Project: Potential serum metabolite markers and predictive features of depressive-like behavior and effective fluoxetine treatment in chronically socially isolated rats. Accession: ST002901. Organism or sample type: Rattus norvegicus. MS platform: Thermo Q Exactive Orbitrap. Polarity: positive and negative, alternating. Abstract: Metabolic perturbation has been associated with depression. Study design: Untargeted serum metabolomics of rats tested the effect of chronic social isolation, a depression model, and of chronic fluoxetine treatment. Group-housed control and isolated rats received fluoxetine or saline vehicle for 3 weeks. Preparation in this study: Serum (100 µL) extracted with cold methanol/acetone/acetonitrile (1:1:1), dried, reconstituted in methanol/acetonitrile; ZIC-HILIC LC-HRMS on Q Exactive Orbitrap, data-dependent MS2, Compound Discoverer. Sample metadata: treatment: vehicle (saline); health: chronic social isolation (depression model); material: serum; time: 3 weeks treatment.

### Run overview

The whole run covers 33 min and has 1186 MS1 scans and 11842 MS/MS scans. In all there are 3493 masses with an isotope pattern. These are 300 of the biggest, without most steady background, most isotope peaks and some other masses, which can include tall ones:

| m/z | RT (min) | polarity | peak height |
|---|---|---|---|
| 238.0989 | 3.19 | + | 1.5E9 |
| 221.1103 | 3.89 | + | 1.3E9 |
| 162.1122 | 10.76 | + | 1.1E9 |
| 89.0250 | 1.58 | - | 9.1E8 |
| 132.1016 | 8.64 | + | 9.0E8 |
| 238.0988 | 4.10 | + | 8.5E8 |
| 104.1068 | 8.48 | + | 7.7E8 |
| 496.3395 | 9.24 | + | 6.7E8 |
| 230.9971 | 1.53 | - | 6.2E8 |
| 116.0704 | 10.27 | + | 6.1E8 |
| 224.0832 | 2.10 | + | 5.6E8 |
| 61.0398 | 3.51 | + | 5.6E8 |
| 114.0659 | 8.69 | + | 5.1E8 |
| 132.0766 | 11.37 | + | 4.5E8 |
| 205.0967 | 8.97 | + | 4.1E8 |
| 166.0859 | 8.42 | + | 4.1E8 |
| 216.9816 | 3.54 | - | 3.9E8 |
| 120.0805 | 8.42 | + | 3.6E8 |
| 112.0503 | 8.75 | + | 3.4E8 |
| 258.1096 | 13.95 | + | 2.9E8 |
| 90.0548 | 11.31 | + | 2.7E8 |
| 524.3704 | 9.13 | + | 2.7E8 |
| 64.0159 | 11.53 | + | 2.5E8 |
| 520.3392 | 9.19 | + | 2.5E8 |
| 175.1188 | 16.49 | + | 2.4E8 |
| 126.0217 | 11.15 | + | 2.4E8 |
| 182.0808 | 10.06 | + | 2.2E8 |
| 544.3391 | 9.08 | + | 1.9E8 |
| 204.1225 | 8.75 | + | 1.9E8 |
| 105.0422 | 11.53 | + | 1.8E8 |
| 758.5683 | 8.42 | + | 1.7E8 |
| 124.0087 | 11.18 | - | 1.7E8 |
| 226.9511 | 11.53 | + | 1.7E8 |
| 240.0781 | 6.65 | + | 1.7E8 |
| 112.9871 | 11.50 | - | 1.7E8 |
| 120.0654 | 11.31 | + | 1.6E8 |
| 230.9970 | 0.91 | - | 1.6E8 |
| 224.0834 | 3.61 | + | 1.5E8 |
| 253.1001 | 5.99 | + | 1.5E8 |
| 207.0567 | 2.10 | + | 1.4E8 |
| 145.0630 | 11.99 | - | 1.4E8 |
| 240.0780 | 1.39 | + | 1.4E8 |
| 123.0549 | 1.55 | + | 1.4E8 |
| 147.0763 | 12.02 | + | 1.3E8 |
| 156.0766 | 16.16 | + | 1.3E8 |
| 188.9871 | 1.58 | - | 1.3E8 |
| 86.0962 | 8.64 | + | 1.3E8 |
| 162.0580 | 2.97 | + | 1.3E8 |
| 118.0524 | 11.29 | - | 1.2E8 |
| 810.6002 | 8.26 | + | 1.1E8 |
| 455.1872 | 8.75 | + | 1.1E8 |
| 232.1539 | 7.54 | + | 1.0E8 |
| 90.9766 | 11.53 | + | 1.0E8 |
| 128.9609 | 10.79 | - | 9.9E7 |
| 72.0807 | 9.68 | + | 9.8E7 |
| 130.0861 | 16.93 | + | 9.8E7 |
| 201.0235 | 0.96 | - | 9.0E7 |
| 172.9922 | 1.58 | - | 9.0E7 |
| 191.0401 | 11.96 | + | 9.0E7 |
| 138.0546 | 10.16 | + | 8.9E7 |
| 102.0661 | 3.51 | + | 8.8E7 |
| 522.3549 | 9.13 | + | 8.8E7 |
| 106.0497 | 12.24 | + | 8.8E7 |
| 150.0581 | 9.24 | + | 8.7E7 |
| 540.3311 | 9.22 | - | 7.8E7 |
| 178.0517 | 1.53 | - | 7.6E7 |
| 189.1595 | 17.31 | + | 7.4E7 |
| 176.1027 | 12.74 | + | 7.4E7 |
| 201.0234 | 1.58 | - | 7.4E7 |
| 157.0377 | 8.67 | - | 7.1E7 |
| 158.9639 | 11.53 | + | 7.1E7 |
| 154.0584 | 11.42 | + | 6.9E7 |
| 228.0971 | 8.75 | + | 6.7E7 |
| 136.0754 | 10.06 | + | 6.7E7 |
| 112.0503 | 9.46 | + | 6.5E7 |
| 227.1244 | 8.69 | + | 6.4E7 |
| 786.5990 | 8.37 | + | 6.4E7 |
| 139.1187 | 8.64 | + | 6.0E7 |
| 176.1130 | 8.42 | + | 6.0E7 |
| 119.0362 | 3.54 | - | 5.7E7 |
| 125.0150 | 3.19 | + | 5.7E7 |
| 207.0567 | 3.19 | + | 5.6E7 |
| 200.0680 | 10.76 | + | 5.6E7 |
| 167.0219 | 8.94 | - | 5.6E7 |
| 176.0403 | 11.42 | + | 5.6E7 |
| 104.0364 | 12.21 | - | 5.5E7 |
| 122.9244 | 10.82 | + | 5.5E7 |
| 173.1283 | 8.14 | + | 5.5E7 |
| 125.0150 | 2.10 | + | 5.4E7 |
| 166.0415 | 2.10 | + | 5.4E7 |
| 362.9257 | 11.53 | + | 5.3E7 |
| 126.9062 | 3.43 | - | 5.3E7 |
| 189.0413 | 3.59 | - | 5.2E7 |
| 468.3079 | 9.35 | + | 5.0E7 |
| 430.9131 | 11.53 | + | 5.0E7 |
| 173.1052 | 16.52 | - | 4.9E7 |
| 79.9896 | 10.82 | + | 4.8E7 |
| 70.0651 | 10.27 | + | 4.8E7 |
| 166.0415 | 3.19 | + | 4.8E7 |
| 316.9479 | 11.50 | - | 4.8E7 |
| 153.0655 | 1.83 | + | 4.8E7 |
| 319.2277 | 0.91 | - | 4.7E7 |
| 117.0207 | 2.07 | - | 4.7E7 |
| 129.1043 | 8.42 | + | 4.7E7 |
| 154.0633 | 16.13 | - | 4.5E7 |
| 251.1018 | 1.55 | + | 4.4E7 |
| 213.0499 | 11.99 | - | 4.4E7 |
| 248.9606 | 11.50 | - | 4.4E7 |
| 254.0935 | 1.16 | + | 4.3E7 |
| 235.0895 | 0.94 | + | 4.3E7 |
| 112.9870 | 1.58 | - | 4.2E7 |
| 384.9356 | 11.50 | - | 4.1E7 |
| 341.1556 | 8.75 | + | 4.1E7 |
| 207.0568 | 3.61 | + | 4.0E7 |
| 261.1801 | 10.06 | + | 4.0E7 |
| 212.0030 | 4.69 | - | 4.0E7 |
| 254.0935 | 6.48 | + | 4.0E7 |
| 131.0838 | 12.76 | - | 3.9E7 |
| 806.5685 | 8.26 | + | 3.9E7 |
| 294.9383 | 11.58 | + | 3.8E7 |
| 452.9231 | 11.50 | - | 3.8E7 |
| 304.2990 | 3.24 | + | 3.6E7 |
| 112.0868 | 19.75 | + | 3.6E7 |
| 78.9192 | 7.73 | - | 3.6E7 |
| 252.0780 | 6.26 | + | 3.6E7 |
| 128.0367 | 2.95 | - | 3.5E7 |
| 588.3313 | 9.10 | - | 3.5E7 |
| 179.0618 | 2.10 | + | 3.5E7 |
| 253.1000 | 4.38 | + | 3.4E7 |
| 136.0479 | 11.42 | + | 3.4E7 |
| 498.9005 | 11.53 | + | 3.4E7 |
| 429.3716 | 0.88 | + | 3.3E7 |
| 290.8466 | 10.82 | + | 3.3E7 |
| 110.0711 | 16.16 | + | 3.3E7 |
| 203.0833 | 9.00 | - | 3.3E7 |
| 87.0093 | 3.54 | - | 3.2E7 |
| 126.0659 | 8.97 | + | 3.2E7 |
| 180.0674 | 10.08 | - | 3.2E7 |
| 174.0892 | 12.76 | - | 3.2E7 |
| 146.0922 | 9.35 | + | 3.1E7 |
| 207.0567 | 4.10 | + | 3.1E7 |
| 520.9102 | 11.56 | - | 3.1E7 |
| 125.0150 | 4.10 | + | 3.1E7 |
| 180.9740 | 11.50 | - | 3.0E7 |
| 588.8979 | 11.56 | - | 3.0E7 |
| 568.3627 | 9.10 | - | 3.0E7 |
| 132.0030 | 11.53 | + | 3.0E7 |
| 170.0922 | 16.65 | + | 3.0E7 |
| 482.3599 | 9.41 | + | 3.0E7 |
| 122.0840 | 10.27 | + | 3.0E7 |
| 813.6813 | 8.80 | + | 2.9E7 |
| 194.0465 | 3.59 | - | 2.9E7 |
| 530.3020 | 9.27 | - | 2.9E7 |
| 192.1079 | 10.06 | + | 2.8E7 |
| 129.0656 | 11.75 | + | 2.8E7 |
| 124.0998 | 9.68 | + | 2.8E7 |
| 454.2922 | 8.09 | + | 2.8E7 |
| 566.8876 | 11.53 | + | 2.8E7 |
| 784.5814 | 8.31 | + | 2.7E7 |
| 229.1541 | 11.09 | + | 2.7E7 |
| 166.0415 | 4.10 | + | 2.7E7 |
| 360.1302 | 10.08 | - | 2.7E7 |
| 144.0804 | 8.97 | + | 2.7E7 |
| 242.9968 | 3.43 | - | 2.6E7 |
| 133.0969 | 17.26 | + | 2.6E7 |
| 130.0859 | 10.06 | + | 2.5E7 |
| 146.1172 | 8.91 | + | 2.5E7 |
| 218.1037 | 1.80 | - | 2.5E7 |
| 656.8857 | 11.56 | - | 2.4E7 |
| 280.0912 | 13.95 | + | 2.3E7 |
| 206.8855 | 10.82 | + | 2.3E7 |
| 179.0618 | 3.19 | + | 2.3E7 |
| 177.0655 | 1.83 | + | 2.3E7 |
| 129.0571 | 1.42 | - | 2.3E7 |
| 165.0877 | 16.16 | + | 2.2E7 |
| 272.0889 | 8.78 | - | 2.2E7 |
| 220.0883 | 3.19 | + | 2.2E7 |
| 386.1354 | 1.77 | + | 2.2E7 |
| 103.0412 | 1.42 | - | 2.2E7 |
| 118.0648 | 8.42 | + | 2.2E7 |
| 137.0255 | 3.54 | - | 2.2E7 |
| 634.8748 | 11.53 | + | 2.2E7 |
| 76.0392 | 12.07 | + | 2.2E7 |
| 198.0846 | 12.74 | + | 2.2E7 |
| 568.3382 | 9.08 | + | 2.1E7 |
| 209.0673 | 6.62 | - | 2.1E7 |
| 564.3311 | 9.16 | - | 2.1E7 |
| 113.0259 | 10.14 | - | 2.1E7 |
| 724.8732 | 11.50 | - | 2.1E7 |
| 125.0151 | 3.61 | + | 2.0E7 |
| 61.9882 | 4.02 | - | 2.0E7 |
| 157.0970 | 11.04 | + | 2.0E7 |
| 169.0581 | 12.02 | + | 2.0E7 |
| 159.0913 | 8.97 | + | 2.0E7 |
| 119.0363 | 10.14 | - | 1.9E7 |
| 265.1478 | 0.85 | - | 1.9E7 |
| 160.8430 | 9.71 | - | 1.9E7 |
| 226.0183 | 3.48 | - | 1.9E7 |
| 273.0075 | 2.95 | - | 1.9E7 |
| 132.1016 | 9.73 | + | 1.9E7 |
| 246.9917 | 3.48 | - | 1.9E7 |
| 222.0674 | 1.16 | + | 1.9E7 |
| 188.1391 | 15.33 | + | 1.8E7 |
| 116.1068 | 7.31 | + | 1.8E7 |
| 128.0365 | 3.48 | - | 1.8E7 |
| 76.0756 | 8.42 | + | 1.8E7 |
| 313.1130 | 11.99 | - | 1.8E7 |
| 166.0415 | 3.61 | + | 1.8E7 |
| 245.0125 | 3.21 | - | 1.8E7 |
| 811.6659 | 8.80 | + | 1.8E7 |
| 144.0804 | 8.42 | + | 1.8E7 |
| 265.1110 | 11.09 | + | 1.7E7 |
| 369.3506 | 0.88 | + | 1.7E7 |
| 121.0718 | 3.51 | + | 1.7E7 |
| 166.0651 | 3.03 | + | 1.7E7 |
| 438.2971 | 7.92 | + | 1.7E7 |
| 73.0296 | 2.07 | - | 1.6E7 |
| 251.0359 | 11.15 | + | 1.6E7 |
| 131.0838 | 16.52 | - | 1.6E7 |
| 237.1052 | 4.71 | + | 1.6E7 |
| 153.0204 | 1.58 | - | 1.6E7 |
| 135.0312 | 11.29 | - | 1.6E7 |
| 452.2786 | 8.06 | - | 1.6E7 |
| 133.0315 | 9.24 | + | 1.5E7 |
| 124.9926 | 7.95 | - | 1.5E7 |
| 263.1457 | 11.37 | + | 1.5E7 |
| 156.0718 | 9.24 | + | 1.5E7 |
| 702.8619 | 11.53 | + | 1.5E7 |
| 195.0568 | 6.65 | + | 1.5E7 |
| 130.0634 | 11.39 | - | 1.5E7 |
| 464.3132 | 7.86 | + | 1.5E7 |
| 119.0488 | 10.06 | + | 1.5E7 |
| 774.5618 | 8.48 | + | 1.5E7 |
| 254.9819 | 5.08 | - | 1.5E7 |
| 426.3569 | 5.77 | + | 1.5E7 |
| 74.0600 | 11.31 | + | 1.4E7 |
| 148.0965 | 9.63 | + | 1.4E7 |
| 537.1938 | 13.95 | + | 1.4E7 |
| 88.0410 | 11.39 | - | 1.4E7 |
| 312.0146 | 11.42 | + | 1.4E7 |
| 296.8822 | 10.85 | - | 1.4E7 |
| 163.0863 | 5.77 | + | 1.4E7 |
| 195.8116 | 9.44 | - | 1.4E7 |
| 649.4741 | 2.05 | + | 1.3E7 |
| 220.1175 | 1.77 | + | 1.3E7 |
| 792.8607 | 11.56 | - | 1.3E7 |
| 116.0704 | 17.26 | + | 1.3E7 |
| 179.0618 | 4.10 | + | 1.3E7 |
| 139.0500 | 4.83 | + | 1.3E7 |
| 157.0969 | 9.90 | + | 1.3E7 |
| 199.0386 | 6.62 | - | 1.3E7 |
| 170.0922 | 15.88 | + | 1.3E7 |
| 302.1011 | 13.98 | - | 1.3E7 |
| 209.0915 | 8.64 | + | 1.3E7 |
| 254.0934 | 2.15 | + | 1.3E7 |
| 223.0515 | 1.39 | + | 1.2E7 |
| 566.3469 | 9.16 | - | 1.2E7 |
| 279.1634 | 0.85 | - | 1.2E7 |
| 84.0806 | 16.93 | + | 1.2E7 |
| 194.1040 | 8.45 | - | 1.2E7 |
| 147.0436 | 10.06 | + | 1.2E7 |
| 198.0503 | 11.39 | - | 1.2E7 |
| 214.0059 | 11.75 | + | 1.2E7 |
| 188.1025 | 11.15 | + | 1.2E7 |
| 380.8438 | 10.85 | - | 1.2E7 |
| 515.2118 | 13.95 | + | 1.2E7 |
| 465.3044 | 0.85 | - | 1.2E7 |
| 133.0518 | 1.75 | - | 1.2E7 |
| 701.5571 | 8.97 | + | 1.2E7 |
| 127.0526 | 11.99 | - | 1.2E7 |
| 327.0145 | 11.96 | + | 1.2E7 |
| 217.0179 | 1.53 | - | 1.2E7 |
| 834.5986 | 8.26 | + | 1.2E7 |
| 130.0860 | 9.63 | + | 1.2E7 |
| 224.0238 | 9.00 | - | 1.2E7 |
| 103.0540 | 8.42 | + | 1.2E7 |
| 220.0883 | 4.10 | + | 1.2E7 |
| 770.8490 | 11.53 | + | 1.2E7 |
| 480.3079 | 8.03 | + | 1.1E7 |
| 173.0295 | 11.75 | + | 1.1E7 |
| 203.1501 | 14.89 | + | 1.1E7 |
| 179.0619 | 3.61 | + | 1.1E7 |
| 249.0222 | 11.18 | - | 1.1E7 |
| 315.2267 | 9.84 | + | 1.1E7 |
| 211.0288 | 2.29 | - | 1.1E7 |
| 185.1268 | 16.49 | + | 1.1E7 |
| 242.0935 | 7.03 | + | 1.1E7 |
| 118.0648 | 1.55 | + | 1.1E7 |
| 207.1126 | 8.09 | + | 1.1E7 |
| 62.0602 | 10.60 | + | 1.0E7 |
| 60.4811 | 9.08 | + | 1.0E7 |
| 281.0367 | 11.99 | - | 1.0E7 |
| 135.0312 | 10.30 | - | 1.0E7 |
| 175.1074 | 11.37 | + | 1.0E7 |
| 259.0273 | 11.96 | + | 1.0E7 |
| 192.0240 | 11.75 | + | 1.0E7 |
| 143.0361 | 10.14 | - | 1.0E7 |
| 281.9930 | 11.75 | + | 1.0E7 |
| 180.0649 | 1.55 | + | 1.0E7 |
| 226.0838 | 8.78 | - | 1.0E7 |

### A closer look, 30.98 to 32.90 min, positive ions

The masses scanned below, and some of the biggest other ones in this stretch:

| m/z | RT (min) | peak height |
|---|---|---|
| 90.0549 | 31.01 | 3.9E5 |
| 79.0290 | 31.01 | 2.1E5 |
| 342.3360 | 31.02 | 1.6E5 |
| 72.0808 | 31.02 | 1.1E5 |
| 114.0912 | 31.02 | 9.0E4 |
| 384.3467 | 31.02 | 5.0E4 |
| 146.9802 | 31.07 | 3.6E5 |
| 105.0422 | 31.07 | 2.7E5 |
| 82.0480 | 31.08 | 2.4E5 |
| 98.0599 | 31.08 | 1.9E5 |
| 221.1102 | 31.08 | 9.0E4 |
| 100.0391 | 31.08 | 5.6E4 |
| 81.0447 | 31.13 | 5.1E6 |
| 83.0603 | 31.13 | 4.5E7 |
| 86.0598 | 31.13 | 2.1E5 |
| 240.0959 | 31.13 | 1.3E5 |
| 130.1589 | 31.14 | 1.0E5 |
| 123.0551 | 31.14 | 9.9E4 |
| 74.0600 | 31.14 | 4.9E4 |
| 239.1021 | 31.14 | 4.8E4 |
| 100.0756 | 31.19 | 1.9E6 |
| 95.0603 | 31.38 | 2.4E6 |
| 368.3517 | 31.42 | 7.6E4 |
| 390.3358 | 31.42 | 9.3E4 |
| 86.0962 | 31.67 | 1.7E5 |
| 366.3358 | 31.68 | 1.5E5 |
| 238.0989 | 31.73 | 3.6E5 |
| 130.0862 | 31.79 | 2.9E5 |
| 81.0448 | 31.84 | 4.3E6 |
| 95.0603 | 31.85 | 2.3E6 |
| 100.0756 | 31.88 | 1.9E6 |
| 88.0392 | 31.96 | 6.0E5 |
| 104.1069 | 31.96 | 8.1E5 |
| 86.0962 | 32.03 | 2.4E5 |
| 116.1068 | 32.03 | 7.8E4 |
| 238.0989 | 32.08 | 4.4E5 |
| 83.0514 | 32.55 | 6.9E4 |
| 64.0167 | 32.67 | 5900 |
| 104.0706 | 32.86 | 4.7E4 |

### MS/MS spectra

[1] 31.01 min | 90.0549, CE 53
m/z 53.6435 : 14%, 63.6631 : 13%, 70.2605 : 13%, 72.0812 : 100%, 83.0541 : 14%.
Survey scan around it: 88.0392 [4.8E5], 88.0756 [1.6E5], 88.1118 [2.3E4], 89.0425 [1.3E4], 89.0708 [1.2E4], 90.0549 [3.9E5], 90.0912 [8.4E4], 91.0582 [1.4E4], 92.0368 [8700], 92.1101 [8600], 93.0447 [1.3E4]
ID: The ion is C3H8NO2+. A better scan would help confirm this. Much of the strong signal is not assigned to this ion.

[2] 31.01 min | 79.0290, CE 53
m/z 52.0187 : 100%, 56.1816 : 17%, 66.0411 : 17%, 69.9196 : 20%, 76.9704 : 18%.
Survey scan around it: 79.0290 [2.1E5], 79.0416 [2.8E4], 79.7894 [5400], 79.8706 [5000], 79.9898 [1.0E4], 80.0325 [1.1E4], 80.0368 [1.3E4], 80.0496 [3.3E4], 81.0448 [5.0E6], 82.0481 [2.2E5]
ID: Ion formula probably C4H3N2+.
Ranked candidates for C4H2N2 [M+H]+: fumaronitrile, N#CC=CC#N: 0.12; other: 0.88
Peak assignments: 52.0187: C3H2N+ (loss of HCN)

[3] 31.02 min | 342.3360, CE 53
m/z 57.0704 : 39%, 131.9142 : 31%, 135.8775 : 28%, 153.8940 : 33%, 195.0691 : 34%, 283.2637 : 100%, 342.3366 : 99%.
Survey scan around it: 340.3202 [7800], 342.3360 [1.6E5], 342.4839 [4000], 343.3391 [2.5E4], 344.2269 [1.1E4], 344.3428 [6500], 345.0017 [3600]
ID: Ion formula probably C21H44NO2+.
Ranked candidates for C21H44NO2 [M]+: hexadecanoylcholine, CCCCCCCCCCCCCCCC(=O)OCC[N+](C)(C)C: 0.26; other: 0.74
Peak assignments: 57.0704: C4H9+; 283.2637: C18H35O2+ (loss of C3H9N); 342.3366: C21H44NO2+ precursor

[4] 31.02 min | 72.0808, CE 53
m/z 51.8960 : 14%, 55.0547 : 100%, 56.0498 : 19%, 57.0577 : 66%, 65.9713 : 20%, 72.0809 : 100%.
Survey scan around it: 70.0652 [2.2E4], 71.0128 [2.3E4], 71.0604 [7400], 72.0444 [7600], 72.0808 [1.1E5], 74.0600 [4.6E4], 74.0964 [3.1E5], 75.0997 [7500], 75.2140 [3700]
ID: C4H10N+; most likely C4H9N as [M+H]+. No structure assigned.
Ranked candidates for C4H9N [M+H]+: Pyrrolidine, C1CCNC1: 0.09; butan-2-imine, CCC(C)=N: 0.04; 2,3-dimethylaziridine, CC1NC1C: 0.04; N-methylprop-1-en-2-amine, C=C(C)NC: 0.03; 2,2-dimethylaziridine, CC1(C)CN1: 0.03; other: 0.77
Peak assignments: 55.0547: C4H7+ (loss of NH3); 56.0498: C3H6N+ (loss of CH4); 72.0809: C4H10N+ precursor

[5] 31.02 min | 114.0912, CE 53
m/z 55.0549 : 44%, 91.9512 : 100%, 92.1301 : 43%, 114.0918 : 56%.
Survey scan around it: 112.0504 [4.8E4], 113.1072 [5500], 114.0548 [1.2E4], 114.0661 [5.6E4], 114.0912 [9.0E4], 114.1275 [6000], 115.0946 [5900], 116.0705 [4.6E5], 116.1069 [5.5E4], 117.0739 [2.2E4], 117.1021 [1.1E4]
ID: The ion is C6H12NO+.

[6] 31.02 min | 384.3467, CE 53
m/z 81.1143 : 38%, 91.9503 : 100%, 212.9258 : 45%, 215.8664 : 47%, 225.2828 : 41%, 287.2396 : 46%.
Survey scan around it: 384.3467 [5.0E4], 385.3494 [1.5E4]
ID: Ion formula probably C23H46NO3+. Much of the strong signal is not assigned to this ion.

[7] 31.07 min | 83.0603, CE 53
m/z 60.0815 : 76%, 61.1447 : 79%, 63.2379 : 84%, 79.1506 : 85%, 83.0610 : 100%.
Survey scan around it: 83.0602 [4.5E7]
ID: The ion is C4H7N2+. A better scan would help confirm this. Much of the strong signal is not assigned to this ion.

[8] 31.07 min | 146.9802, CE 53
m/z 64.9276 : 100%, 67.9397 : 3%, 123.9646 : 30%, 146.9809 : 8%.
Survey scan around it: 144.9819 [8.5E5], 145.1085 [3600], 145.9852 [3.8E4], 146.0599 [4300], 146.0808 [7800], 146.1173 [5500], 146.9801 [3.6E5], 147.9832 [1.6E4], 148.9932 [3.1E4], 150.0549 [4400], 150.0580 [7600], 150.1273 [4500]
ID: Reads as inorganic or metal-containing ion. A better scan would help confirm this.

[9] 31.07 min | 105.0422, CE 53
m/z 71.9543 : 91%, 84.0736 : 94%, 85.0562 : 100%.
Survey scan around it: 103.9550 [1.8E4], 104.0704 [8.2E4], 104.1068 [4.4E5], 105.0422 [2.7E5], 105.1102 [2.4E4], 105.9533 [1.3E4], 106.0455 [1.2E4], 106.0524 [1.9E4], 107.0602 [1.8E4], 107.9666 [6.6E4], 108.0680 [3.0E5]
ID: The ion is C4H6N2Na+. This ion alone may not settle the call. Much of the strong signal is not assigned to this ion.

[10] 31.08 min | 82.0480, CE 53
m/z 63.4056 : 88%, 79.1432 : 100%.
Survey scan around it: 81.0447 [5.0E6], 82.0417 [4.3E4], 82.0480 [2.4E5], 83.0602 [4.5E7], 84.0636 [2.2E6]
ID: The ion is C4H5N2+. The selected precursor is its M+1 isotope peak.

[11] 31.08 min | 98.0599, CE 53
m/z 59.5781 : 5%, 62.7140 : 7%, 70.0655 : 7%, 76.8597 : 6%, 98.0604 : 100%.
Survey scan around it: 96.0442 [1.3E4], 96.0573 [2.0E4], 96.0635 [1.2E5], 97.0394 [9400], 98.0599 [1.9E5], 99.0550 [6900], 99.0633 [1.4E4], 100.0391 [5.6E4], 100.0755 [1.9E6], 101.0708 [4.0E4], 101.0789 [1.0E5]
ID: The ion is C5H8NO+. A better scan would help confirm this.

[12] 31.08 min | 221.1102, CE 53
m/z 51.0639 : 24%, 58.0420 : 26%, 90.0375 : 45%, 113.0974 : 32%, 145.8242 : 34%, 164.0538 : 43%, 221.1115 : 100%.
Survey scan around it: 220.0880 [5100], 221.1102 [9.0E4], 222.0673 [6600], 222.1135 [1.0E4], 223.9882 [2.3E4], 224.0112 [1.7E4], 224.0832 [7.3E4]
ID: Tentatively Xylazine, Cc1cccc(C)c1NC1=NCCCS1 (C12H16N2S, [M+H]+).

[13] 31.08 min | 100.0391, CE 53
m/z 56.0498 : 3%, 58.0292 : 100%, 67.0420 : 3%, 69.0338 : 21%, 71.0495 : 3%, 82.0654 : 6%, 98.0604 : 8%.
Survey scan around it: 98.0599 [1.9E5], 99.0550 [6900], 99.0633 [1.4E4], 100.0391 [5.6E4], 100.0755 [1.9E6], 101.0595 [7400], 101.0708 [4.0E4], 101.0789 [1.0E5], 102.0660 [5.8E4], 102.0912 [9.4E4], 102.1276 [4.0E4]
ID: Ion formula probably C4H6NO2+. The spectrum may be mixed.
Peak assignments: 58.0292: C2H4NO+ (loss of C2H2O)

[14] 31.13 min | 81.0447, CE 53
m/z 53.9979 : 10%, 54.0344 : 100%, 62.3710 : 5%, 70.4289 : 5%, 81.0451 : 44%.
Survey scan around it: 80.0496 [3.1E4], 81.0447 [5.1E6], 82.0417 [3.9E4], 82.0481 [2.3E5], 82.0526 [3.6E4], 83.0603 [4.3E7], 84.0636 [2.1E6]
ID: C4H5N2+; most likely C4H4N2 as [M+H]+. No structure assigned.
Ranked candidates for C4H4N2 [M+H]+: Pyrimidine, c1cncnc1: 0.29; Pyridazine, c1ccnnc1: 0.07; Pyrazine, c1cnccn1: 0.07; other: 0.57
Peak assignments: 54.0344: C3H4N+ (loss of HCN); 81.0451: C4H5N2+ precursor

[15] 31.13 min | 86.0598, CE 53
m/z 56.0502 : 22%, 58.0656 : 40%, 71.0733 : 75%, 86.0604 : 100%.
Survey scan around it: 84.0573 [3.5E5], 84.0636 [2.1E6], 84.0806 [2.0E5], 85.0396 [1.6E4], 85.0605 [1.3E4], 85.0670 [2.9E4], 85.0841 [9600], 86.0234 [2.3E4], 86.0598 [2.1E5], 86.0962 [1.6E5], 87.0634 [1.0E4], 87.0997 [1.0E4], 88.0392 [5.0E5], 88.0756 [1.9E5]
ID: C4H8NO+; most likely C4H7NO as [M+H]+. No structure assigned.

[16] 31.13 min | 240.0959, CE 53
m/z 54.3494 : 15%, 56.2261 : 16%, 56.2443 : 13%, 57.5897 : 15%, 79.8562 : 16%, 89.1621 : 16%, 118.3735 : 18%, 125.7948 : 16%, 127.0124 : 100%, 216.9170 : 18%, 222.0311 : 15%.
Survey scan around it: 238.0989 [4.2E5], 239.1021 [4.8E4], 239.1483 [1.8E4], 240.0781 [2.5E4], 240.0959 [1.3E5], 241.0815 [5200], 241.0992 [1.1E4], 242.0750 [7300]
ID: The ion is C13H17ClNO+. The selected precursor is its M+2 isotope peak.

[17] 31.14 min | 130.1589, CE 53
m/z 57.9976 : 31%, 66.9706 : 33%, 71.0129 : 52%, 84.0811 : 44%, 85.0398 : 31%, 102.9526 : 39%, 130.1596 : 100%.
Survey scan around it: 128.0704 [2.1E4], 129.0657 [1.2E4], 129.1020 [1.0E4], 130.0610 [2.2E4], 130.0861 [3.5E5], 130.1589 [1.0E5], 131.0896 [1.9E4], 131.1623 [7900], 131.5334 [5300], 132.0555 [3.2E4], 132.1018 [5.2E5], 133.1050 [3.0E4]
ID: Ion formula probably C8H20N+. Much of the strong signal is not assigned to this ion. The spectrum may be mixed.

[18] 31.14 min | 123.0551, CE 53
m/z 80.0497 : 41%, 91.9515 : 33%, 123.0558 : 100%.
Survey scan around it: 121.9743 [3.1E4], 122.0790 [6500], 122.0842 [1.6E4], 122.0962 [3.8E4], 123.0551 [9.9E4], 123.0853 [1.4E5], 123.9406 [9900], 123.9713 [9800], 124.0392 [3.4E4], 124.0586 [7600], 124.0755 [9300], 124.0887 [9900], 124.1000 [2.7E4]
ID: C6H7N2O+; most likely C6H6N2O as [M+H]+. No structure assigned. A better scan would help confirm this. The spectrum may be mixed.
Ranked candidates for C6H6N2O [M+H]+: Isonicotinamide, NC(=O)c1ccncc1: 0.36; Nicotinamide, NC(=O)c1cccnc1: 0.29; 4H-pyrrolo[1,2-e][1,2,5]oxadiazine, C1=NOc2cccn2C1: 0.03; other: 0.32
Peak assignments: 80.0497: C5H6N+ (loss of HNCO); 123.0558: C6H7N2O+ precursor

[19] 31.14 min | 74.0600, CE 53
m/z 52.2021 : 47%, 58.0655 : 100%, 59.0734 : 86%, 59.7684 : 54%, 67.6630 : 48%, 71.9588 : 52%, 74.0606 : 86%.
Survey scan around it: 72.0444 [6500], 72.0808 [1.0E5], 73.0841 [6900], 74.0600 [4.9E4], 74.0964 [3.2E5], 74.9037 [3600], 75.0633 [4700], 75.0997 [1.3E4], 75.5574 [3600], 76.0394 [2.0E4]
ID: The ion is C3H8NO+. The spectrum may be mixed.

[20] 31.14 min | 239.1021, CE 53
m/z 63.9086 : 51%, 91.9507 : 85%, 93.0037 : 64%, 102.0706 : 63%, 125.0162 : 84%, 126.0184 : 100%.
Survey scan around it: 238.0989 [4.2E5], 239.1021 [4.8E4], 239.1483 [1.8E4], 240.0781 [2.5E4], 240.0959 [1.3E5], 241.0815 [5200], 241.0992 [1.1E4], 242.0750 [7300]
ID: Ion formula probably C11H15N2O4+. A better scan would help confirm this. Much of the strong signal is not assigned to this ion.

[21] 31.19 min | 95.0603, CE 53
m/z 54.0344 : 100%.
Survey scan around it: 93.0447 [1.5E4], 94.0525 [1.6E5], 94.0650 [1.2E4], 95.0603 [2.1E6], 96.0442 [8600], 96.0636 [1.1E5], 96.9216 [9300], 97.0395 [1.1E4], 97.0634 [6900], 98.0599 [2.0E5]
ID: The ion is C5H7N2+.
Peak assignments: 54.0344: C3H4N+ (loss of C2H3N)

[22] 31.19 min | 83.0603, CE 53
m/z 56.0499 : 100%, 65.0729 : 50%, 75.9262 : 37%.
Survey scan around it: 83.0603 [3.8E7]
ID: C4H7N2+; most likely C4H6N2 as [M+H]+. No structure assigned.
Ranked candidates for C4H6N2 [M+H]+: Fomepizole, Cc1cn[nH]c1: 0.41; 1-Methylimidazole, Cn1ccnc1: 0.12; 4-methylimidazole, Cc1cnc[nH]1: 0.06; other: 0.41
Peak assignments: 56.0499: C3H6N+ (loss of HCN)

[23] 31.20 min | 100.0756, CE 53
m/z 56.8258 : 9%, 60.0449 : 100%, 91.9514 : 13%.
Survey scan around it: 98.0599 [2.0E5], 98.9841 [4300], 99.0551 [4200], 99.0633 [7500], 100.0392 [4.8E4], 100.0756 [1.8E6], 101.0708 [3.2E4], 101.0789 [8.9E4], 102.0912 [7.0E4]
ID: The ion is C5H10NO+.
Peak assignments: 60.0449: C2H6NO+ (loss of C3H4)

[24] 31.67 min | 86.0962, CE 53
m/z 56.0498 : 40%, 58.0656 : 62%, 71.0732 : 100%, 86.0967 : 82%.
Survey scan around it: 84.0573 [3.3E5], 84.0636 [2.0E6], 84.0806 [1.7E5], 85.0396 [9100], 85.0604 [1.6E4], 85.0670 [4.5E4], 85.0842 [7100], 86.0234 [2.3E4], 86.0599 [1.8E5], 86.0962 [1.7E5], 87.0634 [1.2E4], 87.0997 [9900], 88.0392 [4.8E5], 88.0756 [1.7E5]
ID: The ion is C5H12N+.
Peak assignments: 56.0498: C3H6N+ (loss of C2H6); 58.0656: C3H8N+ (loss of C2H4); 86.0967: C5H12N+ precursor

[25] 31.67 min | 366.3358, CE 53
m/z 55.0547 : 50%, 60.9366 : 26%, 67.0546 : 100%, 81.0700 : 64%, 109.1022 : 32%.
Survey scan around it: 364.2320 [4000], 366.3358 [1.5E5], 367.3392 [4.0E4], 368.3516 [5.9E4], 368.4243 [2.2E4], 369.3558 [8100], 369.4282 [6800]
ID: The ion is C23H44NO2+.
Peak assignments: 55.0547: C4H7+; 67.0546: C5H7+; 81.0700: C6H9+; 109.1022: C8H13+

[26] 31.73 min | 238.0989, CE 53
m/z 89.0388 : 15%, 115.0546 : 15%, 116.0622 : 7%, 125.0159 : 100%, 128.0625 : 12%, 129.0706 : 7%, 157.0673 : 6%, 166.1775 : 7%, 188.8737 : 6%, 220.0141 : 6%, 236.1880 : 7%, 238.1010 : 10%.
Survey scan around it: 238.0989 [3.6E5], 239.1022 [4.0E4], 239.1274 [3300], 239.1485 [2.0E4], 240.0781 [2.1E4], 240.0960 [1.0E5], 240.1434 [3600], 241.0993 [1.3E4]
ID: The ion is C13H17ClNO+.
Peak assignments: 89.0388: C7H5+; 115.0546: C9H7+; 125.0159: C7H6Cl+; 128.0625: C10H8+•; 129.0706: C10H9+; 238.1010: C13H17ClNO+ precursor

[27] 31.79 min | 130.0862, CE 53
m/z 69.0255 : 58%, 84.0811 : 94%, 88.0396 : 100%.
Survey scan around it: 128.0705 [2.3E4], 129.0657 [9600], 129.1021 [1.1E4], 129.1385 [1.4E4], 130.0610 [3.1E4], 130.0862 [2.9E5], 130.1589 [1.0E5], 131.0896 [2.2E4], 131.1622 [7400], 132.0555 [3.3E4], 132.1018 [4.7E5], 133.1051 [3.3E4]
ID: The ion is C6H12NO2+.
Peak assignments: 84.0811: C5H10N+ (loss of CH2O2); 88.0396: C3H6NO2+ (loss of C3H6)

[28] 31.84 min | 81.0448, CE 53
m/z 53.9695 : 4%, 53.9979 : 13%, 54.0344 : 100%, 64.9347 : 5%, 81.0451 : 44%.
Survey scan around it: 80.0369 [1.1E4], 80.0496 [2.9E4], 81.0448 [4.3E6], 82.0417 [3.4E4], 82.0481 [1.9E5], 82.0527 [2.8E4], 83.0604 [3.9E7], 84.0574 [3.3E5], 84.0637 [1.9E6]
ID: The ion is C4H5N2+.
Ranked candidates for C4H4N2 [M+H]+: Pyrimidine, c1cncnc1: 0.14; Pyrazine, c1cnccn1: 0.07; other: 0.79
Peak assignments: 54.0344: C3H4N+ (loss of HCN); 81.0451: C4H5N2+ precursor

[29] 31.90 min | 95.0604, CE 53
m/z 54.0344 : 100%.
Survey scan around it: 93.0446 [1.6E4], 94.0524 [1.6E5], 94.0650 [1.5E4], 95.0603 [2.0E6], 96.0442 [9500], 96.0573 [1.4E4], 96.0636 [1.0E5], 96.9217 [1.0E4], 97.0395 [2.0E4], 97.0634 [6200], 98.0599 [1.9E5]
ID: The ion is C5H7N2+.
Peak assignments: 54.0344: C3H4N+ (loss of C2H3N)

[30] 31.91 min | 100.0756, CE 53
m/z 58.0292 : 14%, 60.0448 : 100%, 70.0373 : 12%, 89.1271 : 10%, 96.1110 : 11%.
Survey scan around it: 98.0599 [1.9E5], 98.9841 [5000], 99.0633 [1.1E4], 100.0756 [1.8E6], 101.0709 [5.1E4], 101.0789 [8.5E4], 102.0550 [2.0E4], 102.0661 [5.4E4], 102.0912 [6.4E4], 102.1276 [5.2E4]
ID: The ion is C5H10NO+.
Ranked candidates for C5H9NO [M+H]+: alpha-Valerolactam, CCCC1NC1=O: 0.12; 3-propan-2-ylaziridin-2-one, CC(C)C1NC1=O: 0.05; N-methylcyclopropanecarboxamide, CNC(=O)C1CC1: 0.04; other: 0.79
Peak assignments: 58.0292: C2H4NO+ (loss of C3H6); 60.0448: C2H6NO+ (loss of C3H4)

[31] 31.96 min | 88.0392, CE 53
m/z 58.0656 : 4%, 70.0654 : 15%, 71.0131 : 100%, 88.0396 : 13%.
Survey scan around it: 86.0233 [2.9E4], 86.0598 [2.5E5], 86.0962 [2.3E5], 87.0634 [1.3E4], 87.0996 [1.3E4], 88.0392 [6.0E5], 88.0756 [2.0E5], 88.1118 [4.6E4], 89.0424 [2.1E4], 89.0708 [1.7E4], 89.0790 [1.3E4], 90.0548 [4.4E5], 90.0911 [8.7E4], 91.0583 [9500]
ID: The ion is C3H6NO2+.
Peak assignments: 71.0131: C3H3O2+ (loss of NH3); 88.0396: C3H6NO2+ precursor

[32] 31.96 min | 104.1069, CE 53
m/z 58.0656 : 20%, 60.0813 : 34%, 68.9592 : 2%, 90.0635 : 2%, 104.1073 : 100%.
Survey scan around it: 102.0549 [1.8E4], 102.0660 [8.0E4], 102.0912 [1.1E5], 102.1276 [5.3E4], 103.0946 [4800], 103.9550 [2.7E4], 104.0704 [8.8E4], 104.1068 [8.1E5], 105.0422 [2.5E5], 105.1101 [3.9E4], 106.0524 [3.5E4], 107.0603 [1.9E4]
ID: The ion is C5H14NO+.
Peak assignments: 58.0656: C3H8N+ (loss of C2H6O); 60.0813: C3H10N+ (loss of C2H4O); 104.1073: C5H14NO+ precursor

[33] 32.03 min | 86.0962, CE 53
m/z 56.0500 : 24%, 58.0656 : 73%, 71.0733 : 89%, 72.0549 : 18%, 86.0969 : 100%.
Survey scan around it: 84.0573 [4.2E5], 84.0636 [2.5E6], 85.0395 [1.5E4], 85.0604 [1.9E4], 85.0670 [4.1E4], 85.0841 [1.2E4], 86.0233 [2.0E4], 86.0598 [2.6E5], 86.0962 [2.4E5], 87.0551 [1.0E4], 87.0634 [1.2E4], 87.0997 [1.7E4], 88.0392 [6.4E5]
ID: The ion is C5H12N+.
Peak assignments: 56.0500: C3H6N+ (loss of C2H6); 58.0656: C3H8N+ (loss of C2H4); 86.0969: C5H12N+ precursor

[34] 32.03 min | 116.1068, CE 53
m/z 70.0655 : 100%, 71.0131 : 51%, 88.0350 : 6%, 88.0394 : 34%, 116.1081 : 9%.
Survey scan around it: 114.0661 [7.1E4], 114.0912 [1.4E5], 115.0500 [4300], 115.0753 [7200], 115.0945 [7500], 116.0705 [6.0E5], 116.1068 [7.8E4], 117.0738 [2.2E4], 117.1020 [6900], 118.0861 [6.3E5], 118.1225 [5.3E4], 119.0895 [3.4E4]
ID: The ion is C6H14NO+.
Peak assignments: 70.0655: C4H8N+ (loss of C2H6O); 116.1081: C6H14NO+ precursor

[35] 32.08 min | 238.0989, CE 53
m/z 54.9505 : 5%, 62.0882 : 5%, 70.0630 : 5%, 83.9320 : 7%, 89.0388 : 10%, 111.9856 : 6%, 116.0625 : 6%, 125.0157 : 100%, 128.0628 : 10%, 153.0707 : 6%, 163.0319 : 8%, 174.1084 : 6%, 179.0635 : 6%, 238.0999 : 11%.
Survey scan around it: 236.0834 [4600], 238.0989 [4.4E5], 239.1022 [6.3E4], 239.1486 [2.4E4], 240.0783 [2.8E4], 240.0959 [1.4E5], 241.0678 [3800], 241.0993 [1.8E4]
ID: The ion is C13H17ClNO+.
Peak assignments: 89.0388: C7H5+; 125.0157: C7H6Cl+; 128.0628: C10H8+•; 163.0319: C10H8Cl+ (loss of C3H9NO); 179.0635: C11H12Cl+ (loss of C2H5NO); 238.0999: C13H17ClNO+ precursor

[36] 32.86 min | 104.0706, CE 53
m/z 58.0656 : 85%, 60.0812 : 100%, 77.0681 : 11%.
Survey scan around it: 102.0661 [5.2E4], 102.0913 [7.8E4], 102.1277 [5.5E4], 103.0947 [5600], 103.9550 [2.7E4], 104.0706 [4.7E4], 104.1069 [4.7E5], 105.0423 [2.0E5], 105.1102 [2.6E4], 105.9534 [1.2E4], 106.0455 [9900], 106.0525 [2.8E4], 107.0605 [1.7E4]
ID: C4H10NO2+; most likely C4H9NO2 as [M+H]+. No structure assigned.
Ranked candidates for C4H9NO2 [M+H]+: N-Ethylglycine, CCNCC(=O)O: 0.30; Dimethylglycine, CN(C)CC(=O)O: 0.09; 2-aminobutyric acid, CCC(N)C(=O)O: 0.05; other: 0.56
Peak assignments: 58.0656: C3H8N+ (loss of CH2O2); 60.0812: C3H10N+ (loss of CO2)

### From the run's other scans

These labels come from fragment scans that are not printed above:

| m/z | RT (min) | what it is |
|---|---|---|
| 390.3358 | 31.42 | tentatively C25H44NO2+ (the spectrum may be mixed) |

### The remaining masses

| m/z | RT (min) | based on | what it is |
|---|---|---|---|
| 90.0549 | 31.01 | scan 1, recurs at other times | probably C3H8NO2+ (the spectrum may be mixed) (perhaps background, or a peak's tail) |
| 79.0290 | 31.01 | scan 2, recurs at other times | tentatively C4H3N2+ (perhaps background, or a peak's tail) |
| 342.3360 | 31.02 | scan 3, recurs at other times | tentatively C21H44NO2+ (perhaps background, or a peak's tail) |
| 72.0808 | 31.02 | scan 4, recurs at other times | probably C4H9N [M+H]+ (perhaps background, or a peak's tail) |
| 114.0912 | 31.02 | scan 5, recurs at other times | probably C6H12NO+ (perhaps background, or a peak's tail) |
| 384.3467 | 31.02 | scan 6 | tentatively C23H46NO3+ (the spectrum may be mixed) |
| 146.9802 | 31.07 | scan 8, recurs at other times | probably an inorganic or metal-containing ion (perhaps background, or a peak's tail) |
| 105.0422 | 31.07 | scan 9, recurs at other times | probably C4H6N2Na+ (the spectrum may be mixed) (perhaps background, or a peak's tail) |
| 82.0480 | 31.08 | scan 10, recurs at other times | perhaps an isotope peak of C4H5N2+ (perhaps background, or a peak's tail) |
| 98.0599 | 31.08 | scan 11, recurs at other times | probably C5H8NO+ (perhaps background, or a peak's tail) |
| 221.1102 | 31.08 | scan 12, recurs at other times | tentatively Xylazine, C12H16N2S [M+H]+ (perhaps background, or a peak's tail) |
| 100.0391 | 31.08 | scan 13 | tentatively C4H6NO2+ (the spectrum may be mixed) |
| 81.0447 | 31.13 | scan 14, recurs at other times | probably C4H4N2 [M+H]+ (perhaps background, or a peak's tail) |
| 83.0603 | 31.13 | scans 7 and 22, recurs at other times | probably C4H6N2 [M+H]+ (perhaps background, or a peak's tail) |
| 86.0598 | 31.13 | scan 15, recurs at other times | probably C4H7NO [M+H]+ (perhaps background, or a peak's tail) |
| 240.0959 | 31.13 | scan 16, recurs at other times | perhaps an isotope peak of C13H17ClNO+ (perhaps background, or a peak's tail) |
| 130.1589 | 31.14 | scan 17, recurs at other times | tentatively C8H20N+ (the spectrum may be mixed) (perhaps background, or a peak's tail) |
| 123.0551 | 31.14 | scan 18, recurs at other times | probably C6H6N2O [M+H]+ (the spectrum may be mixed) (perhaps background, or a peak's tail) |
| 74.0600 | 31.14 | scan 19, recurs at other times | probably C3H8NO+ (the spectrum may be mixed) (perhaps background, or a peak's tail) |
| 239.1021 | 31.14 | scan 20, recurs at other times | tentatively C11H15N2O4+ (the spectrum may be mixed) (perhaps background, or a peak's tail) |
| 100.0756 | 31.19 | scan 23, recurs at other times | C5H10NO+ (perhaps background, or a peak's tail) |
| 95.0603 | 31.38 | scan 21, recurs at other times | C5H7N2+ (perhaps background, or a peak's tail) |
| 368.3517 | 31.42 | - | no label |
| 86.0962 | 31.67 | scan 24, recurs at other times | C5H12N+ (perhaps background, or a peak's tail) |
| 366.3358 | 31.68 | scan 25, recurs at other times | C23H44NO2+ (perhaps background, or a peak's tail) |
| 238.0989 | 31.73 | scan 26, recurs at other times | C13H17ClNO+ (perhaps background, or a peak's tail) |
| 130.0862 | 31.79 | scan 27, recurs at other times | C6H12NO2+ (perhaps background, or a peak's tail) |
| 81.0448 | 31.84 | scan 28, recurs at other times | C4H5N2+ (perhaps background, or a peak's tail) |
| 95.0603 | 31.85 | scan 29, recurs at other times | C5H7N2+ (perhaps background, or a peak's tail) |
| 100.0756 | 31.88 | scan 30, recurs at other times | C5H10NO+ (perhaps background, or a peak's tail) |
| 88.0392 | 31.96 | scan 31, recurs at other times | C3H6NO2+ (perhaps background, or a peak's tail) |
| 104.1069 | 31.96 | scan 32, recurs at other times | C5H14NO+ (perhaps background, or a peak's tail) |
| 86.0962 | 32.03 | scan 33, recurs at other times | C5H12N+ (perhaps background, or a peak's tail) |
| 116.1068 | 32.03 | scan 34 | C6H14NO+ |
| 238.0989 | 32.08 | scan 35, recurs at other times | C13H17ClNO+ (perhaps background, or a peak's tail) |
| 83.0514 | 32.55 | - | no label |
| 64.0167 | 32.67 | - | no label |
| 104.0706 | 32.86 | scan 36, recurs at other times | probably C4H9NO2 [M+H]+ (perhaps background, or a peak's tail) |